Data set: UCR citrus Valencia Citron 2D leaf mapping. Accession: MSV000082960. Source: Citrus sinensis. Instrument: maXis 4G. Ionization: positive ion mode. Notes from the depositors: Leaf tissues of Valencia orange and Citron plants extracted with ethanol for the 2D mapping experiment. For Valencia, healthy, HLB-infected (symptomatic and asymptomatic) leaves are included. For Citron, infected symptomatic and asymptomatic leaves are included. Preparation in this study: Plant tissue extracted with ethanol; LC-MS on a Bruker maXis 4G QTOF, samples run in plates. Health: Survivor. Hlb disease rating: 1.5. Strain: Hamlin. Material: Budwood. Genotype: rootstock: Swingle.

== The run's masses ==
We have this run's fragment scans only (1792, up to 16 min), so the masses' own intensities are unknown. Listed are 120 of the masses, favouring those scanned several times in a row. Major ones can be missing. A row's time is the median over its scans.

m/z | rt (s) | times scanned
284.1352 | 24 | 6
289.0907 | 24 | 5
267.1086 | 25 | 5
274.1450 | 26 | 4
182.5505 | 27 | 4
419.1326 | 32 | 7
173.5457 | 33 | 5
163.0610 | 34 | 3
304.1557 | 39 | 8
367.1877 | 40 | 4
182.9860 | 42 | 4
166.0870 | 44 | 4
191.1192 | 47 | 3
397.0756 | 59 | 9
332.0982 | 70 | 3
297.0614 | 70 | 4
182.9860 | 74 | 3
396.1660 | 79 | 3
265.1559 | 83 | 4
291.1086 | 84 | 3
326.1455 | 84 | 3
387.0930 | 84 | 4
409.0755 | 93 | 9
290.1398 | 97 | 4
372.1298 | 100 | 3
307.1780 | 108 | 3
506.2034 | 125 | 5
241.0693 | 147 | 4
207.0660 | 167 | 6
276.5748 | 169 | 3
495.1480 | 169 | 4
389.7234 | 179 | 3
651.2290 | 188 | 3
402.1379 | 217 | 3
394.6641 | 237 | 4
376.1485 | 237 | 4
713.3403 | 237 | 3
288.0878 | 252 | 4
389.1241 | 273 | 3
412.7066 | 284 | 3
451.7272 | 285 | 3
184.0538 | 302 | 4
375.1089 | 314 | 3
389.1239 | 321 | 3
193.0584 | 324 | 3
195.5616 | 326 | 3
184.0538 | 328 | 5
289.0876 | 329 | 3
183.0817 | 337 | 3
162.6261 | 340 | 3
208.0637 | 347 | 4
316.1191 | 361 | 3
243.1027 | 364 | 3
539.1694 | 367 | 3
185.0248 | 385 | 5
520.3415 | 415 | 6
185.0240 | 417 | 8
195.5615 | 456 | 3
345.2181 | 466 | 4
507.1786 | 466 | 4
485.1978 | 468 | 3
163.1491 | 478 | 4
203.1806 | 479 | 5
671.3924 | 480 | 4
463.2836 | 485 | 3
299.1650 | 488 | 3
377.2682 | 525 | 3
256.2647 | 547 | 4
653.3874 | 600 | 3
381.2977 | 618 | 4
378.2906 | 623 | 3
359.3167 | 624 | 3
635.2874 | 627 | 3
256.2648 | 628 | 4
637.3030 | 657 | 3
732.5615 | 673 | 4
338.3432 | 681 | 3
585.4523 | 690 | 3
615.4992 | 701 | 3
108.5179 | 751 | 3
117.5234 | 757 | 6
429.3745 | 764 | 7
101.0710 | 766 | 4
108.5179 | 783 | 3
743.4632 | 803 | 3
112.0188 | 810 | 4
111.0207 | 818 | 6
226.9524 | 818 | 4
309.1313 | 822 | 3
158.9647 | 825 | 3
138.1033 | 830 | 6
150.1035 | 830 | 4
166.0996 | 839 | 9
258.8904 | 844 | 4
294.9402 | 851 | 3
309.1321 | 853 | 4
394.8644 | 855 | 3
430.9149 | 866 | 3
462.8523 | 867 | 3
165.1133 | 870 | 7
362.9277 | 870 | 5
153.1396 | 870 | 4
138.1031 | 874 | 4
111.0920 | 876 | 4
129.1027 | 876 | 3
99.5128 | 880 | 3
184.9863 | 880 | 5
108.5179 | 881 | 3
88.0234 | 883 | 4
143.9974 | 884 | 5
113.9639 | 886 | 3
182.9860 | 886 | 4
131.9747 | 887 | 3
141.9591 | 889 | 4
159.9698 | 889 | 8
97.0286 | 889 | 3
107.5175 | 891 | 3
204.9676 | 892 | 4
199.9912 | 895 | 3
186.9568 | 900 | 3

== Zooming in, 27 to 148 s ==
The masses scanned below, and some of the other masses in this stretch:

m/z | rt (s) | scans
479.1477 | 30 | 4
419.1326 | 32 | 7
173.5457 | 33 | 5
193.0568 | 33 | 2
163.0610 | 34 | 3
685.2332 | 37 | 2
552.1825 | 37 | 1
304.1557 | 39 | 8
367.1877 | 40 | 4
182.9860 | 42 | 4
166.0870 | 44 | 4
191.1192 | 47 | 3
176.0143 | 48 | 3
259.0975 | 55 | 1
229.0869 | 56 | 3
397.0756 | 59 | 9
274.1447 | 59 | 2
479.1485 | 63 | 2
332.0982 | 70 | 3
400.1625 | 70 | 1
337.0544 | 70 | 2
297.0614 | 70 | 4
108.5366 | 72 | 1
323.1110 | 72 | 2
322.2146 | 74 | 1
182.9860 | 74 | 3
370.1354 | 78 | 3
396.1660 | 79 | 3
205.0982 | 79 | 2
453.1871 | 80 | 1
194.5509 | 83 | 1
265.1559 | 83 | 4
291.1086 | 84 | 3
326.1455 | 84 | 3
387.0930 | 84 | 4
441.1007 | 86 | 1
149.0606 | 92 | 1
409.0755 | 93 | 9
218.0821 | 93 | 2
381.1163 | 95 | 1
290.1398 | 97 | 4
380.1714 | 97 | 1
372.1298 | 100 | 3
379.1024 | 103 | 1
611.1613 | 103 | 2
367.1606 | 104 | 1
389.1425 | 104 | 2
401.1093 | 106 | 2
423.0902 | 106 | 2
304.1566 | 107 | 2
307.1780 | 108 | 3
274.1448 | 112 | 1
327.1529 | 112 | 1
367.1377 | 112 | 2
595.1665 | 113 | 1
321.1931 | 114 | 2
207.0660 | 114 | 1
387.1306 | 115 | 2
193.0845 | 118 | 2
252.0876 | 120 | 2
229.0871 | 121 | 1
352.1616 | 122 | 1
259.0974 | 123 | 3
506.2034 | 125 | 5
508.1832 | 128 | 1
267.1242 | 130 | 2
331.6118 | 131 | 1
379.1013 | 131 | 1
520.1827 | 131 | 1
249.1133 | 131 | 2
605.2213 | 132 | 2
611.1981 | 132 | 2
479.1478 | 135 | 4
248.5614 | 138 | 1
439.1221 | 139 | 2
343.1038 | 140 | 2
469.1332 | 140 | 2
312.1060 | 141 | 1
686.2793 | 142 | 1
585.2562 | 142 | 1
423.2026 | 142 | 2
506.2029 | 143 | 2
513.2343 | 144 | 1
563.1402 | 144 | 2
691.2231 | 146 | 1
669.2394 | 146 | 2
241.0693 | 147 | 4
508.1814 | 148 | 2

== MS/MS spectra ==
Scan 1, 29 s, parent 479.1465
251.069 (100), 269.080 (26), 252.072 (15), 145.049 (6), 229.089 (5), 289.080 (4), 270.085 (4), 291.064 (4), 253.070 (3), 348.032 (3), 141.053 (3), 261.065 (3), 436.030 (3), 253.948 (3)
The ion is C28H24NaO6+. Confidence 0.99. Class: Coumarins and derivatives.
Peak assignments: 145.049 C6H9O4+

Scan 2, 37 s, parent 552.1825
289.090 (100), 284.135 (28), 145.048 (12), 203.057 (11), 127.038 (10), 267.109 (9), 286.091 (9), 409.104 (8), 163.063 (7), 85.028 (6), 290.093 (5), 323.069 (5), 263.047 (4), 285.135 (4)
Tentative formulas, best first: C27H31NNaO10+, score 0.10. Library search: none.

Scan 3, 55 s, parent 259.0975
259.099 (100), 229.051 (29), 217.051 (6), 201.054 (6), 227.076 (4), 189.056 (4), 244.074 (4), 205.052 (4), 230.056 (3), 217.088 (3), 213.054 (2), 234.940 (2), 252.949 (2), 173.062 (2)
Likely formula C15H14O4 ([M+H]+, ion C15H15O4+). Confidence 0.90. Class: Coumarins and derivatives.
Chance of each structure for C15H14O4 [M+H]+: 5-Methoxyseselin, COc1cc2c(c3oc(=O)ccc13)C=CC(C)(C)O2: 0.18; Alloxanthoxyletin, COc1cc2oc(=O)ccc2c2c1C=CC(C)(C)O2: 0.10; Xanthoxyletin, COc1c2c(cc3oc(=O)ccc13)OC(C)(C)C=C2: 0.06; something else: 0.66
Peak assignments: 189.056 C11H9O3+ loss of C4H6O; 201.054 C12H9O3+ loss of C3H6O; 213.054 C13H9O3+ loss of C2H6O; 217.051 C12H9O4+ loss of C3H6; 229.051 C13H9O4+ loss of C2H6; 259.099 C15H15O4+ precursor

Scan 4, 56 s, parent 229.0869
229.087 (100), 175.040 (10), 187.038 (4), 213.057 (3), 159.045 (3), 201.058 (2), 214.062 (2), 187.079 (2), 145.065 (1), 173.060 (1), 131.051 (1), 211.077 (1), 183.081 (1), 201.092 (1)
Likely formula C14H12O3 ([M+H]+, ion C14H13O3+). Confidence 0.96.
Chance of each structure for C14H12O3 [M+H]+: Seselin, CC1(C)C=Cc2c(ccc3ccc(=O)oc23)O1: 0.19; Xanthyletin, CC1(C)C=Cc2cc3ccc(=O)oc3cc2O1: 0.11; something else: 0.70
Peak assignments: 145.065 C10H9O+ loss of C4H4O2; 159.045 C10H7O2+ loss of C4H6O; 173.060 C11H9O2+ loss of C3H4O; 175.040 C10H7O3+ loss of C4H6; 183.081 C13H11O+ loss of CH2O2; 187.038 C11H7O3+ loss of C3H6; 201.092 C13H13O2+ loss of CO; 229.087 C14H13O3+ precursor

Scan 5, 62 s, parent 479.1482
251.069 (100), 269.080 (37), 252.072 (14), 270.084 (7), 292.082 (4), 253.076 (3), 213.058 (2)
The ion is C28H24NaO6+. Confidence 0.99. Class: Coumarins and derivatives.

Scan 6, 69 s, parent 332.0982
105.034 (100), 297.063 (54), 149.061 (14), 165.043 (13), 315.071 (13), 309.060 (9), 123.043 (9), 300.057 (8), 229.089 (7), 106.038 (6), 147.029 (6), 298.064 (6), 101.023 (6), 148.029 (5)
Likely formula C13H14O9 ([M+NH4]+, ion C13H18NO9+). Confidence 0.95.
Chance of each structure for C13H14O9 [M+NH4]+: 2-benzoyloxy-3,4,5-trihydroxyhexanedioic acid, O=C(OC(C(=O)O)C(O)C(O)C(O)C(=O)O)c1ccccc1: 0.50; O=C(OC(C(O)C(=O)O)C(O)C(O)C(=O)O)c1ccccc1 (in silico): 0.04; something else: 0.46
Peak assignments: 101.023 C4H5O3+; 105.034 C7H5O+; 123.043 C7H7O2+; 147.029 C5H7O5+; 297.063 C13H13O8+ loss of H2O + NH3; 315.071 C13H15O9+ loss of NH3

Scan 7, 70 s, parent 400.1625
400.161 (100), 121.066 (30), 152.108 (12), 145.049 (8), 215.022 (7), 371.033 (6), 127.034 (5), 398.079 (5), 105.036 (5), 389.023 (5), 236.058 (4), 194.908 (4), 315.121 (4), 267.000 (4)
The ion is C18H26NO9+. A better scan would help confirm this.

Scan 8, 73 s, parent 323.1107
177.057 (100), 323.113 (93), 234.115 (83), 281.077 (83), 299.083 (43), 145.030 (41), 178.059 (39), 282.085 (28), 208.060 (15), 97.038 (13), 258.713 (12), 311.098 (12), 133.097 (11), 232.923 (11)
Ion formula probably C14H20NaO7+. This ion alone may not settle the call.

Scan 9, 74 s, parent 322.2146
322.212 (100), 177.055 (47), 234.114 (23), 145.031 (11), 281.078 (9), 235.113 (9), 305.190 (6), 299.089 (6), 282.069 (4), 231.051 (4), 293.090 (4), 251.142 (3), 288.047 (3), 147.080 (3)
Likely formula C17H27N3O3 ([M+H]+, ion C17H28N3O3+). A better scan would help confirm this. Confidence 0.85.
Chance of each structure for C17H27N3O3 [M+H]+: COc1cc(C=CC(=O)NCCCCNCCCN)ccc1O: 0.15; COc1cc(C=CC(=O)NCCCNCCCCN)ccc1O (in silico): 0.09; something else: 0.76
Peak assignments: 147.080 C10H11O+; 177.055 C10H9O3+; 234.114 C13H16NO3+ loss of C4H12N2; 322.212 C17H28N3O3+ precursor

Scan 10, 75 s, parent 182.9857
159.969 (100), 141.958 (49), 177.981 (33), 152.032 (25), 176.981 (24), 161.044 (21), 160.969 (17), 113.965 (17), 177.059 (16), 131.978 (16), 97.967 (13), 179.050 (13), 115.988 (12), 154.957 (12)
Reads as inorganic or metal-containing ion. Confidence 0.80.

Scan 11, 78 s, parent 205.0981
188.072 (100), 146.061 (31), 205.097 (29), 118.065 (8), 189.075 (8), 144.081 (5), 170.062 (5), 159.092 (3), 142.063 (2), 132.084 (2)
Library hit: Tryptophan; C11H12N2O2; [M+H]+; NC(Cc1c[nH]c2ccccc12)C(=O)O. The isomer O=C(O)CNCc1c[nH]c2ccccc12 fits about as well. Compound class: Organoheterocyclic compounds > Indoles and derivatives.
Peak assignments: 118.065 C8H8N+ loss of C3H5NO2; 144.081 C10H10N+ loss of CH3NO2; 146.061 C9H8NO+ loss of C2H5NO; 159.092 C10H11N2+ loss of CH2O2; 188.072 C11H10NO2+ loss of NH3; 205.097 C11H13N2O2+ precursor

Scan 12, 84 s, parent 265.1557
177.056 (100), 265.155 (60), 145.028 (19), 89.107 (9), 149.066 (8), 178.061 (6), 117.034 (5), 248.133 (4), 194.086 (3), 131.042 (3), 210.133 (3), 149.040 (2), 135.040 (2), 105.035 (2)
Best structure, with high confidence: Feruloylputrescine, COc1cc(C=CC(=O)NCCCCN)ccc1O (C14H20N2O3, [M+H]+). Confidence 0.95. Class: Cinnamic acids and derivatives.
Chance of each structure for C14H20N2O3 [M+H]+: Feruloylputrescine, COc1cc(C=CC(=O)NCCCCN)ccc1O: 0.95; something else: 0.05
Peak assignments: 89.107 C4H13N2+ from *NCCCCN; 117.034 C8H5O+; 145.028 C9H5O2+; 177.056 C10H9O3+ feruloyl acylium; 265.155 C14H21N2O3+ precursor

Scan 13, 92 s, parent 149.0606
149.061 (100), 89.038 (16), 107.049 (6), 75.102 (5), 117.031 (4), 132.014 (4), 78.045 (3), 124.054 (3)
Ion formula probably C9H9O2+. A better scan would help confirm this. Confidence 0.79.
Peak assignments: 89.038 C7H5+ loss of C2H4O2; 107.049 C7H7O+ loss of C2H2O; 149.061 C9H9O2+ precursor

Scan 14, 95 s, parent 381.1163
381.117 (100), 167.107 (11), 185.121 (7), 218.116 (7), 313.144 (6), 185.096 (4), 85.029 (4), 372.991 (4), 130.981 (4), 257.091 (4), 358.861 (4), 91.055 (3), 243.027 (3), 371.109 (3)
The ion is C16H22NaO9+. This ion alone may not settle the call.

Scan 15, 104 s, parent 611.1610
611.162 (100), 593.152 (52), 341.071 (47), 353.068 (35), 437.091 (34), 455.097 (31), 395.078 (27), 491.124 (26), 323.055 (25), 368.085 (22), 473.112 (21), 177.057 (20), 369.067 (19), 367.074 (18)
The ion is C27H31O16+. Confidence 0.99.
Peak assignments: 323.055 C18H11O6+; 341.071 C11H17O12+; 367.074 C9H19O15+; 369.067 C12H17O13+; 395.078 C14H19O13+; 437.091 C16H21O14+; 593.152 C27H29O15+ loss of H2O; 611.162 C27H31O16+ precursor

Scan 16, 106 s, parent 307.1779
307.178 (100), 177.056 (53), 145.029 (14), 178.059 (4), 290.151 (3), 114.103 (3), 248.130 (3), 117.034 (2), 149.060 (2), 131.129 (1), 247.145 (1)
Putatively Feruloyl agmatine (C15H22N4O3, [M+H]+): COc1cc(C=CC(=O)NCCCCN=C(N)N)ccc1O. Belongs to Phenylpropanoids and polyketides > Cinnamic acids and derivatives.
Peak assignments: 114.103 C5H12N3+ from *CCCCN=C(N)N; 117.034 C8H5O+; 131.129 C5H15N4+ from *NCCCCN=C(N)N; 145.029 C9H5O2+; 149.060 C9H9O2+ from *C=Cc1ccc(O)c(OC)c1; 177.056 C10H9O3+ feruloyl acylium; 247.145 C14H19N2O2+ loss of CH4N2O; 248.130 C14H18NO3+ from *CCCCNC(=O)C=Cc1ccc(O)c(OC)c1; 290.151 C15H20N3O3+ loss of NH3; 307.178 C15H23N4O3+ precursor

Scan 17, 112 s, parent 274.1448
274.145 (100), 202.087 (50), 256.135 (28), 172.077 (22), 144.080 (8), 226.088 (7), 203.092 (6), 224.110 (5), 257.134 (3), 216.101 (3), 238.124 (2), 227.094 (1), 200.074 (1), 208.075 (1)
Likely formula C16H19NO3 ([M+H]+, ion C16H20NO3+). Confidence 0.92. Class: Quinolines and derivatives.
Chance of each structure: COc1c(CC2OC2(C)C)c(=O)n(C)c2ccccc12 as [M+H]+: 0.14; Edulinine, COc1c(CC(O)C(C)(C)O)c(=O)n(C)c2ccccc12 as [M+H-H2O]+: 0.11; Orijanone, COc1c(CC(=O)C(C)C)c(=O)n(C)c2ccccc12 as [M+H]+: 0.11; COc1c2c(nc3c(C)cccc13)OC(C(C)(C)O)C2 as [M+H]+ (in silico): 0.06; something else: 0.58
Peak assignments: 144.080 C10H10N+; 202.087 C12H12NO2+ loss of C4H8O; 216.101 C13H14NO2+ loss of C3H6O; 226.088 C14H12NO2+; 256.135 C16H18NO2+ loss of H2O; 274.145 C16H20NO3+ precursor

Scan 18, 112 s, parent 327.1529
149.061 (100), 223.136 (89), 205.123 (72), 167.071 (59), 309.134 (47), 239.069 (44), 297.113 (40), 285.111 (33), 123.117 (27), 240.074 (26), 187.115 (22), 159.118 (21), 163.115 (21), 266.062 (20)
Low-mass fragments fit 123.117 C9H15+. No confident formula. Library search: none.

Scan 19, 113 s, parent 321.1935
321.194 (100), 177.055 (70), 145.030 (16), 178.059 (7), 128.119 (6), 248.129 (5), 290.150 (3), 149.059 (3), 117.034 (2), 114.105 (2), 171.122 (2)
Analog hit: Feruloyl agmatine | COc1cc(C=CC(=O)NCCCCN=C(N)N)ccc1O | [M+H]+ | delta +14.0157 | +CH2. That gives C16H24N4O3 ([M+H]+). Suggests one more CH2 (methylated form or homolog). The formula is firmer than the structure.
Peak assignments: 117.034 C8H5O+; 149.059 C9H9O2+; 177.055 C10H9O3+; 248.129 C14H18NO3+ loss of C2H7N3; 290.150 C15H20N3O3+ loss of CH5N; 321.194 C16H25N4O3+ precursor

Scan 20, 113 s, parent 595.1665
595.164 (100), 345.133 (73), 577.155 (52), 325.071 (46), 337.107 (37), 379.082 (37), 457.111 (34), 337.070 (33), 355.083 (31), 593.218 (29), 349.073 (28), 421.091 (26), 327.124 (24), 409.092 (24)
The ion is C27H31O15+. Confidence 1.00. Class: Flavonoids.
Peak assignments: 325.071 C18H13O6+; 327.124 C19H19O5+; 337.070 C19H13O6+; 337.107 C20H17O5+; 345.133 C19H21O6+; 355.083 C19H15O7+; 457.111 C23H21O10+; 577.155 C27H29O14+ loss of H2O; 595.164 C27H31O15+ precursor

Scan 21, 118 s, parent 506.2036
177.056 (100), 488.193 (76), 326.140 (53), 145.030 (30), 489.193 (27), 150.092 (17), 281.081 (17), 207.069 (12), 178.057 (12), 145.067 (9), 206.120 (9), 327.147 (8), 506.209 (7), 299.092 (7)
Likely formula C25H31NO10 ([M+H]+, ion C25H32NO10+). Confidence 0.97.
Peak assignments: 145.030 C9H5O2+; 150.092 C9H12NO+; 177.056 C10H9O3+; 281.081 C17H13O4+; 299.092 C17H15O5+; 326.140 C19H20NO4+; 488.193 C25H30NO9+ loss of H2O

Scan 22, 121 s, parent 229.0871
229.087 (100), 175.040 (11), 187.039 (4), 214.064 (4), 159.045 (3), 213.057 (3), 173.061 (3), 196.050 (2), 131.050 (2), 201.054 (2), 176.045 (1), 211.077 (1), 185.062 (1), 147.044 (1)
The ion is C14H13O3+. Confidence 1.00.
Peak assignments: 131.050 C9H7O+ loss of C5H6O2; 147.044 C9H7O2+ loss of C5H6O; 159.045 C10H7O2+ loss of C4H6O; 175.040 C10H7O3+ loss of C4H6; 187.039 C11H7O3+ loss of C3H6; 201.054 C12H9O3+ loss of C2H4; 211.077 C14H11O2+ loss of H2O; 229.087 C14H13O3+ precursor

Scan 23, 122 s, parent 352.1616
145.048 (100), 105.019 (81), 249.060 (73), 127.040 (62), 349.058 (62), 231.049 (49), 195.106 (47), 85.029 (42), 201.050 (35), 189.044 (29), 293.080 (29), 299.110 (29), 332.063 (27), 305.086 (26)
The ion is C14H26NO9+. A better scan would help confirm this. Some main peaks are unassigned, so the spectrum may be mixed.

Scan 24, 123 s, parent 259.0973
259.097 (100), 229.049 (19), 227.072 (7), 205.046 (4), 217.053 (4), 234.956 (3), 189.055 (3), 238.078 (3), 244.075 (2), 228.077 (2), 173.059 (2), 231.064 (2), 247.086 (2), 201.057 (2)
The ion is C15H15O4+. Confidence 0.98.
Chance of each structure for C15H14O4 [M+H]+: 5-Methoxyseselin, COc1cc2c(c3oc(=O)ccc13)C=CC(C)(C)O2: 0.10; Alloxanthoxyletin, COc1cc2oc(=O)ccc2c2c1C=CC(C)(C)O2: 0.05; 4-methoxy-8,8-dimethylpyrano[2,3-f]chromen-2-one, COc1cc(=O)oc2c3c(ccc12)OC(C)(C)C=C3: 0.04; 3-methoxy-8,8-dimethylpyrano[2,3-f]chromen-2-one, COc1cc2ccc3c(c2oc1=O)C=CC(C)(C)O3: 0.04; Xanthoxyletin, COc1c2c(cc3oc(=O)ccc13)OC(C)(C)C=C2: 0.04; something else: 0.73
Peak assignments: 173.059 C11H9O2+ loss of C4H6O2; 189.055 C11H9O3+ loss of C4H6O; 227.072 C14H11O3+ loss of CH4O; 229.049 C13H9O4+ loss of C2H6; 231.064 C13H11O4+ loss of C2H4; 259.097 C15H15O4+ precursor

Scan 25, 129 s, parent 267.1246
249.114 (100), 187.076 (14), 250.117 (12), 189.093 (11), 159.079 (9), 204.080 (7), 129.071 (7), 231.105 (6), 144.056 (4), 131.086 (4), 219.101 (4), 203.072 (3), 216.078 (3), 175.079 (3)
Likely formula C14H18O5 ([M+H]+, ion C14H19O5+). Confidence 0.94.
Peak assignments: 129.071 C10H9+; 159.079 C11H11O+; 187.076 C12H11O2+; 249.114 C14H17O4+ loss of H2O

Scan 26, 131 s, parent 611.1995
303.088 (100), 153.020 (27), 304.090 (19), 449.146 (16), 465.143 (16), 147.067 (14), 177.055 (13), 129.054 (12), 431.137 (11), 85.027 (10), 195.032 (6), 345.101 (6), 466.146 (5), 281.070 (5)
C28H34O15, [M+H]+: Hesperidin or an isomer (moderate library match). COc1ccc(C2CC(=O)c3c(O)cc(OC4OC(COC5OC(C)C(O)C(O)C5O)C(O)C(O)C4O)cc3O2)cc1O Alternative with the same formula: 7-[(2-O-alpha-L-Rhamnopyranosyl-beta-D-glucopyranosyl)oxy]-4',5-dihydroxy-3'-methoxyflavanone (COc1cc(C2CC(=O)c3c(O)cc(OC4OC(CO)C(O)C(O)C4OC4OC(C)C(O)C(O)C4O)cc3O2)ccc1O). Belongs to Phenylpropanoids and polyketides > Flavonoids.
Peak assignments: 85.027 C4H5O2+; 129.054 C6H9O3+; 177.055 C10H9O3+; 303.088 C16H15O6+; 345.101 C11H21O12+; 431.137 C15H27O14+; 449.146 C22H25O10+

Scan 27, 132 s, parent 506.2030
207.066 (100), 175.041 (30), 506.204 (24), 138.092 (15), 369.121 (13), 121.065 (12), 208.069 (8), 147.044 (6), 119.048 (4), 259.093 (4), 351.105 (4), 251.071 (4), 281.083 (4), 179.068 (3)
Likely formula C25H31NO10 ([M+H]+, ion C25H32NO10+). Confidence 0.97.
Chance of each structure for C25H31NO10 [M+H]+: COc1cc(C=CC(=O)OCC2OC(Oc3ccc(CCN)cc3)C(O)C(O)C2O)cc(OC)c1O (in silico): 0.19; something else: 0.81
Peak assignments: 119.048 C8H7O+; 121.065 C8H9O+; 138.092 C8H12NO+; 147.044 C9H7O2+; 207.066 C11H11O4+; 506.204 C25H32NO10+ precursor

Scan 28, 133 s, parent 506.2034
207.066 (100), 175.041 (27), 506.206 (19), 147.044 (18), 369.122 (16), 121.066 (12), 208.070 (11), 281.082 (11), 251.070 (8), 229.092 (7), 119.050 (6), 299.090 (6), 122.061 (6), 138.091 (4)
Likely formula C25H31NO10 ([M+H]+, ion C25H32NO10+). Confidence 0.95.
Chance of each structure for C25H31NO10 [M+H]+: COc1cc(C=CC(=O)OCC2OC(Oc3ccc(CCN)cc3)C(O)C(O)C2O)cc(OC)c1O (in silico): 0.16; COc1cc(C=CC(=O)NCCc2ccc(OC3OC(CO)C(O)C(O)C3O)cc2)cc(OC)c1O (in silico): 0.04; something else: 0.80
Peak assignments: 119.050 C8H7O+; 121.066 C8H9O+; 122.061 C7H8NO+; 138.091 C8H12NO+; 147.044 C9H7O2+; 207.066 C11H11O4+; 229.092 C7H17O8+; 251.070 C16H11O3+; 281.082 C17H13O4+; 299.090 C17H15O5+; 506.206 C25H32NO10+ precursor

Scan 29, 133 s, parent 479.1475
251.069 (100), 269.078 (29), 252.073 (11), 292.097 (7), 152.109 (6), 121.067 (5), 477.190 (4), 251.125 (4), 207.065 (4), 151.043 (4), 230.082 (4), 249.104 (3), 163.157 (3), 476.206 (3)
The ion is C28H24NaO6+. Confidence 0.99.
Peak assignments: 207.065 C11H11O4+

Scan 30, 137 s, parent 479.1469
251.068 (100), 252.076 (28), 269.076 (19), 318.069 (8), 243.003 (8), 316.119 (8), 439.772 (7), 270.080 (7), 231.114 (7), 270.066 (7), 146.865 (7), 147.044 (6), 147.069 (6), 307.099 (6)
The ion is C28H24NaO6+. A better scan would help confirm this. Confidence 0.97.
Peak assignments: 147.044 C9H7O2+; 269.076 C14H14NaO4+

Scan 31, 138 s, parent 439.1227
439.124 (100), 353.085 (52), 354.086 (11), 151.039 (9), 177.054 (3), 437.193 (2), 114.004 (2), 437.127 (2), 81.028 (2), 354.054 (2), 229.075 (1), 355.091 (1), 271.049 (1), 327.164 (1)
Likely formula C18H24O11 ([M+Na]+, ion C18H24NaO11+). Confidence 0.91. Class: Tannins.
Chance of each structure for C18H24O11 [M+Na]+: COc1cc(C(=O)OCC2OC(OC(C)(C)C(=O)O)C(O)C(O)C2O)ccc1O (in silico): 0.22; something else: 0.78
Peak assignments: 151.039 C8H7O3+; 177.054 C10H9O3+; 439.124 C18H24NaO11+ precursor

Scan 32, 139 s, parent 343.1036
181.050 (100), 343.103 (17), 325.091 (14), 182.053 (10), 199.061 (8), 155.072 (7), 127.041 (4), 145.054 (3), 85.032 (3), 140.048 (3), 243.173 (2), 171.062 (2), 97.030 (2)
Ion formula probably C15H19O9+. Possibly formed in the source. Confidence 0.85.
Peak assignments: 181.050 C9H9O4+; 199.061 C9H11O5+; 325.091 C15H17O8+ loss of H2O; 343.103 C15H19O9+ precursor

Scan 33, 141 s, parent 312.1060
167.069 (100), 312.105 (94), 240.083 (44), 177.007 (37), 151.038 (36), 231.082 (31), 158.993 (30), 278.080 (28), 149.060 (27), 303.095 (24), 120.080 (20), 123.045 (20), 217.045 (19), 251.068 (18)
No confident formula. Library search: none.

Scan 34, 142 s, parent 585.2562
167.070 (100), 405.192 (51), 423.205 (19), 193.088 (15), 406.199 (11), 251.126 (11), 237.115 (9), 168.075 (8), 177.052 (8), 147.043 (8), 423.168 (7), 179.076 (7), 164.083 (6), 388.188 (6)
Likely formula C28H40O13 ([M+H]+, ion C28H41O13+). Confidence 0.79.
Chance of each structure for C28H40O13 [M+H]+: COc1cc(CC(CO)C(COC2OC(CO)C(O)C(O)C2O)Cc2cc(OC)c(O)c(OC)c2)cc(OC)c1O: 0.20; COc1cc(CC(CO)C(CO)Cc2cc(OC)c(OC3OC(CO)C(O)C(O)C3O)c(OC)c2)cc(OC)c1O: 0.05; something else: 0.75
Peak assignments: 147.043 C9H7O2+; 167.070 C9H11O3+; 251.126 C14H19O4+; 405.192 C22H29O7+; 423.168 C21H27O9+

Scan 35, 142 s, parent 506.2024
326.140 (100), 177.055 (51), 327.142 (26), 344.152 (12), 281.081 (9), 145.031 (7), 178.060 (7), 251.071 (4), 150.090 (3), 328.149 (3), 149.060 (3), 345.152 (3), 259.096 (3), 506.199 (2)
Likely formula C25H31NO10 ([M+H]+, ion C25H32NO10+). Confidence 0.98. Class: Fatty Acyls.
Peak assignments: 177.055 C10H9O3+; 281.081 C17H13O4+; 326.140 C19H20NO4+; 344.152 C19H22NO5+; 506.199 C25H32NO10+ precursor

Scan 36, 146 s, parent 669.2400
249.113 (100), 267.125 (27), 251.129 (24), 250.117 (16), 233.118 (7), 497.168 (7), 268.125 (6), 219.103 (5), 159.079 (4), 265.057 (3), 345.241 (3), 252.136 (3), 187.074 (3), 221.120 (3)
Likely formula C31H40O16 ([M+H]+, ion C31H41O16+). Confidence 0.97. Class: Lignan glycosides.
Chance of each structure for C31H40O16 [M+H]+: COc1cc(C2c3c(cc(OC)c(O)c3OC)CC(CO)C2COC2OC(COC(=O)CC(=O)O)C(O)C(O)C2O)cc(OC)c1O (in silico): 0.16; COc1cc(C2c3c(cc(OC)c(O)c3OC)CC(COC3OC(COC(=O)CC(=O)O)C(O)C(O)C3O)C2CO)cc(OC)c1O (in silico): 0.04; something else: 0.80
Peak assignments: 159.079 C11H11O+; 219.103 C13H15O3+; 233.118 C14H17O3+; 249.113 C14H17O4+; 251.129 C14H19O4+; 267.125 C14H19O5+; 497.168 C23H29O12+

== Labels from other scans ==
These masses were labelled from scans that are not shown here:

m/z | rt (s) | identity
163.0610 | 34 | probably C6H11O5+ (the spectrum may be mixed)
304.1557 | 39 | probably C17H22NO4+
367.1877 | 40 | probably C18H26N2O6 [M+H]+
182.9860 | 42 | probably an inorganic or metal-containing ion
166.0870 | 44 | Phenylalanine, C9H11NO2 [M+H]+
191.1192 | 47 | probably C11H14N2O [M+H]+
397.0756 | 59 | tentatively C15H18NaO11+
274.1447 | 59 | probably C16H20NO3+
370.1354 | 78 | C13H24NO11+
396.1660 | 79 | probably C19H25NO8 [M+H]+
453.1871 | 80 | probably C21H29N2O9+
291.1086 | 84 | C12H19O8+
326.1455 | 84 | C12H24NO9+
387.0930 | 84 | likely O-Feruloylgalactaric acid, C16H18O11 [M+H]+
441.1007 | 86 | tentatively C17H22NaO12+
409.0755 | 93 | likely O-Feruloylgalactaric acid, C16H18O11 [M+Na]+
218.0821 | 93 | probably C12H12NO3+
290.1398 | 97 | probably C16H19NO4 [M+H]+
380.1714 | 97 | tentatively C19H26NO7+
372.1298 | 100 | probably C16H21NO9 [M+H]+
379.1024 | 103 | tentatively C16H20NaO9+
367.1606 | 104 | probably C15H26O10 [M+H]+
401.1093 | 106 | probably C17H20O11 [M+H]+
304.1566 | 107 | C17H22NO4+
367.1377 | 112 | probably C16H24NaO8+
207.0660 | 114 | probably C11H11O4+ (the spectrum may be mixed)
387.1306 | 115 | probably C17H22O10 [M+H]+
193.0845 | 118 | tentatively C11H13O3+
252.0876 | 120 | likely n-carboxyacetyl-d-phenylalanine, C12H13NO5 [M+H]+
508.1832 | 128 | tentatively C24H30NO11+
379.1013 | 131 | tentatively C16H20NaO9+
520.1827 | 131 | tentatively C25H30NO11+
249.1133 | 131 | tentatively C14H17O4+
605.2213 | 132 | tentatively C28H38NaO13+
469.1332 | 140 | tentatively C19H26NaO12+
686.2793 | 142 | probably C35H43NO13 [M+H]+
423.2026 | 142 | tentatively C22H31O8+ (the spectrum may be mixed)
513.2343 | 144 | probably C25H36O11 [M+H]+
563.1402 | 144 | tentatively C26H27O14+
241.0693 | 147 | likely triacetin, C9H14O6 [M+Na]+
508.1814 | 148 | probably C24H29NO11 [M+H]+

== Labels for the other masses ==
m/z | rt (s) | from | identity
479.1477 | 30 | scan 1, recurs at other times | C28H24NaO6+ (perhaps background, or a peak's tail)
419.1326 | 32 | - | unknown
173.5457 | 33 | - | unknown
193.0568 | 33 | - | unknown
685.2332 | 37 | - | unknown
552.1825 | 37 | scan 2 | unknown
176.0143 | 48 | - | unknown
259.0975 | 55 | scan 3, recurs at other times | probably C15H14O4 [M+H]+ (perhaps background, or a peak's tail)
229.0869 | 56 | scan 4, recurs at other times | probably C14H12O3 [M+H]+ (perhaps background, or a peak's tail)
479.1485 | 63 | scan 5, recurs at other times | C28H24NaO6+ (perhaps background, or a peak's tail)
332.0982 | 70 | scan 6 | probably C13H14O9 [M+NH4]+
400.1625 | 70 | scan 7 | probably C18H26NO9+
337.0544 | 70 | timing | probably [M+Na]+ of the molecule that gives 332.0982 (C13H14O9)
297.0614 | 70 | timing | probably [M+H-H2O]+ of the molecule that gives 332.0982 (C13H14O9)
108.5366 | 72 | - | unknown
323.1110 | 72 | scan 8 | tentatively C14H20NaO7+
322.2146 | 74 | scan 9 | probably C17H27N3O3 [M+H]+
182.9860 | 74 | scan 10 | probably an inorganic or metal-containing ion
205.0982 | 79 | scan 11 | putatively Tryptophan or an isomer, C11H12N2O2 [M+H]+
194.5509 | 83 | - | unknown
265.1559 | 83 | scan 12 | Feruloylputrescine, C14H20N2O3 [M+H]+
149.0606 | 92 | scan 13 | tentatively C9H9O2+
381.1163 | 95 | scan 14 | probably C16H22NaO9+
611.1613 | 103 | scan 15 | C27H31O16+
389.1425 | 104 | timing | probably [M+Na]+ of the molecule that gives 367.1606 (C15H26O10)
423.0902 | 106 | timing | probably [M+Na]+ of the molecule that gives 401.1093 (C17H20O11)
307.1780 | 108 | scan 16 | putatively Feruloyl agmatine, C15H22N4O3 [M+H]+
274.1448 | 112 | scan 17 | probably C16H19NO3 [M+H]+
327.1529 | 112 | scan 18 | unknown
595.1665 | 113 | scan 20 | C27H31O15+
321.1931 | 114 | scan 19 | probably C16H24N4O3 [M+H]+
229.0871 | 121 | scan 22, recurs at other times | C14H13O3+ (perhaps background, or a peak's tail)
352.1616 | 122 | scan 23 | probably C14H26NO9+ (the spectrum may be mixed)
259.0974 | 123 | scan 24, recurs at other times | C15H15O4+ (perhaps background, or a peak's tail)
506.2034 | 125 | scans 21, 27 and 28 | probably C25H31NO10 [M+H]+
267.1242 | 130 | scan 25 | probably C14H18O5 [M+H]+
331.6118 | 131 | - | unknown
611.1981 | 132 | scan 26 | tentatively Hesperidin or an isomer, C28H34O15 [M+H]+
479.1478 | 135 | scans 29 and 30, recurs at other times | C28H24NaO6+ (perhaps background, or a peak's tail)
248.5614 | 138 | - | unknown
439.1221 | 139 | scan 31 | probably C18H24O11 [M+Na]+
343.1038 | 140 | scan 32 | tentatively C15H19O9+
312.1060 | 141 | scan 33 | unknown
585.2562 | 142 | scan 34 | probably C28H40O13 [M+H]+
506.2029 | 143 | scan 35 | probably C25H31NO10 [M+H]+
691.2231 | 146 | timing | probably [M+Na]+ of the molecule that gives 669.2394 (C31H40O16)
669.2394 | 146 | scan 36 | probably C31H40O16 [M+H]+

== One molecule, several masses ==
- At 70 s, 3 masses probably come from one molecule, C13H14O9: 332.0982 [M+NH4]+, 337.0544 [M+Na]+ and 297.0614 [M+H-H2O]+.
- At 104 s, 2 masses probably come from one molecule, C15H26O10: 367.1606 [M+H]+ and 389.1425 [M+Na]+.
- At 106 s, 2 masses probably come from one molecule, C17H20O11: 401.1093 [M+H]+ and 423.0902 [M+Na]+.
- At 146 s, 2 masses probably come from one molecule, C31H40O16: 669.2394 [M+H]+ and 691.2231 [M+Na]+.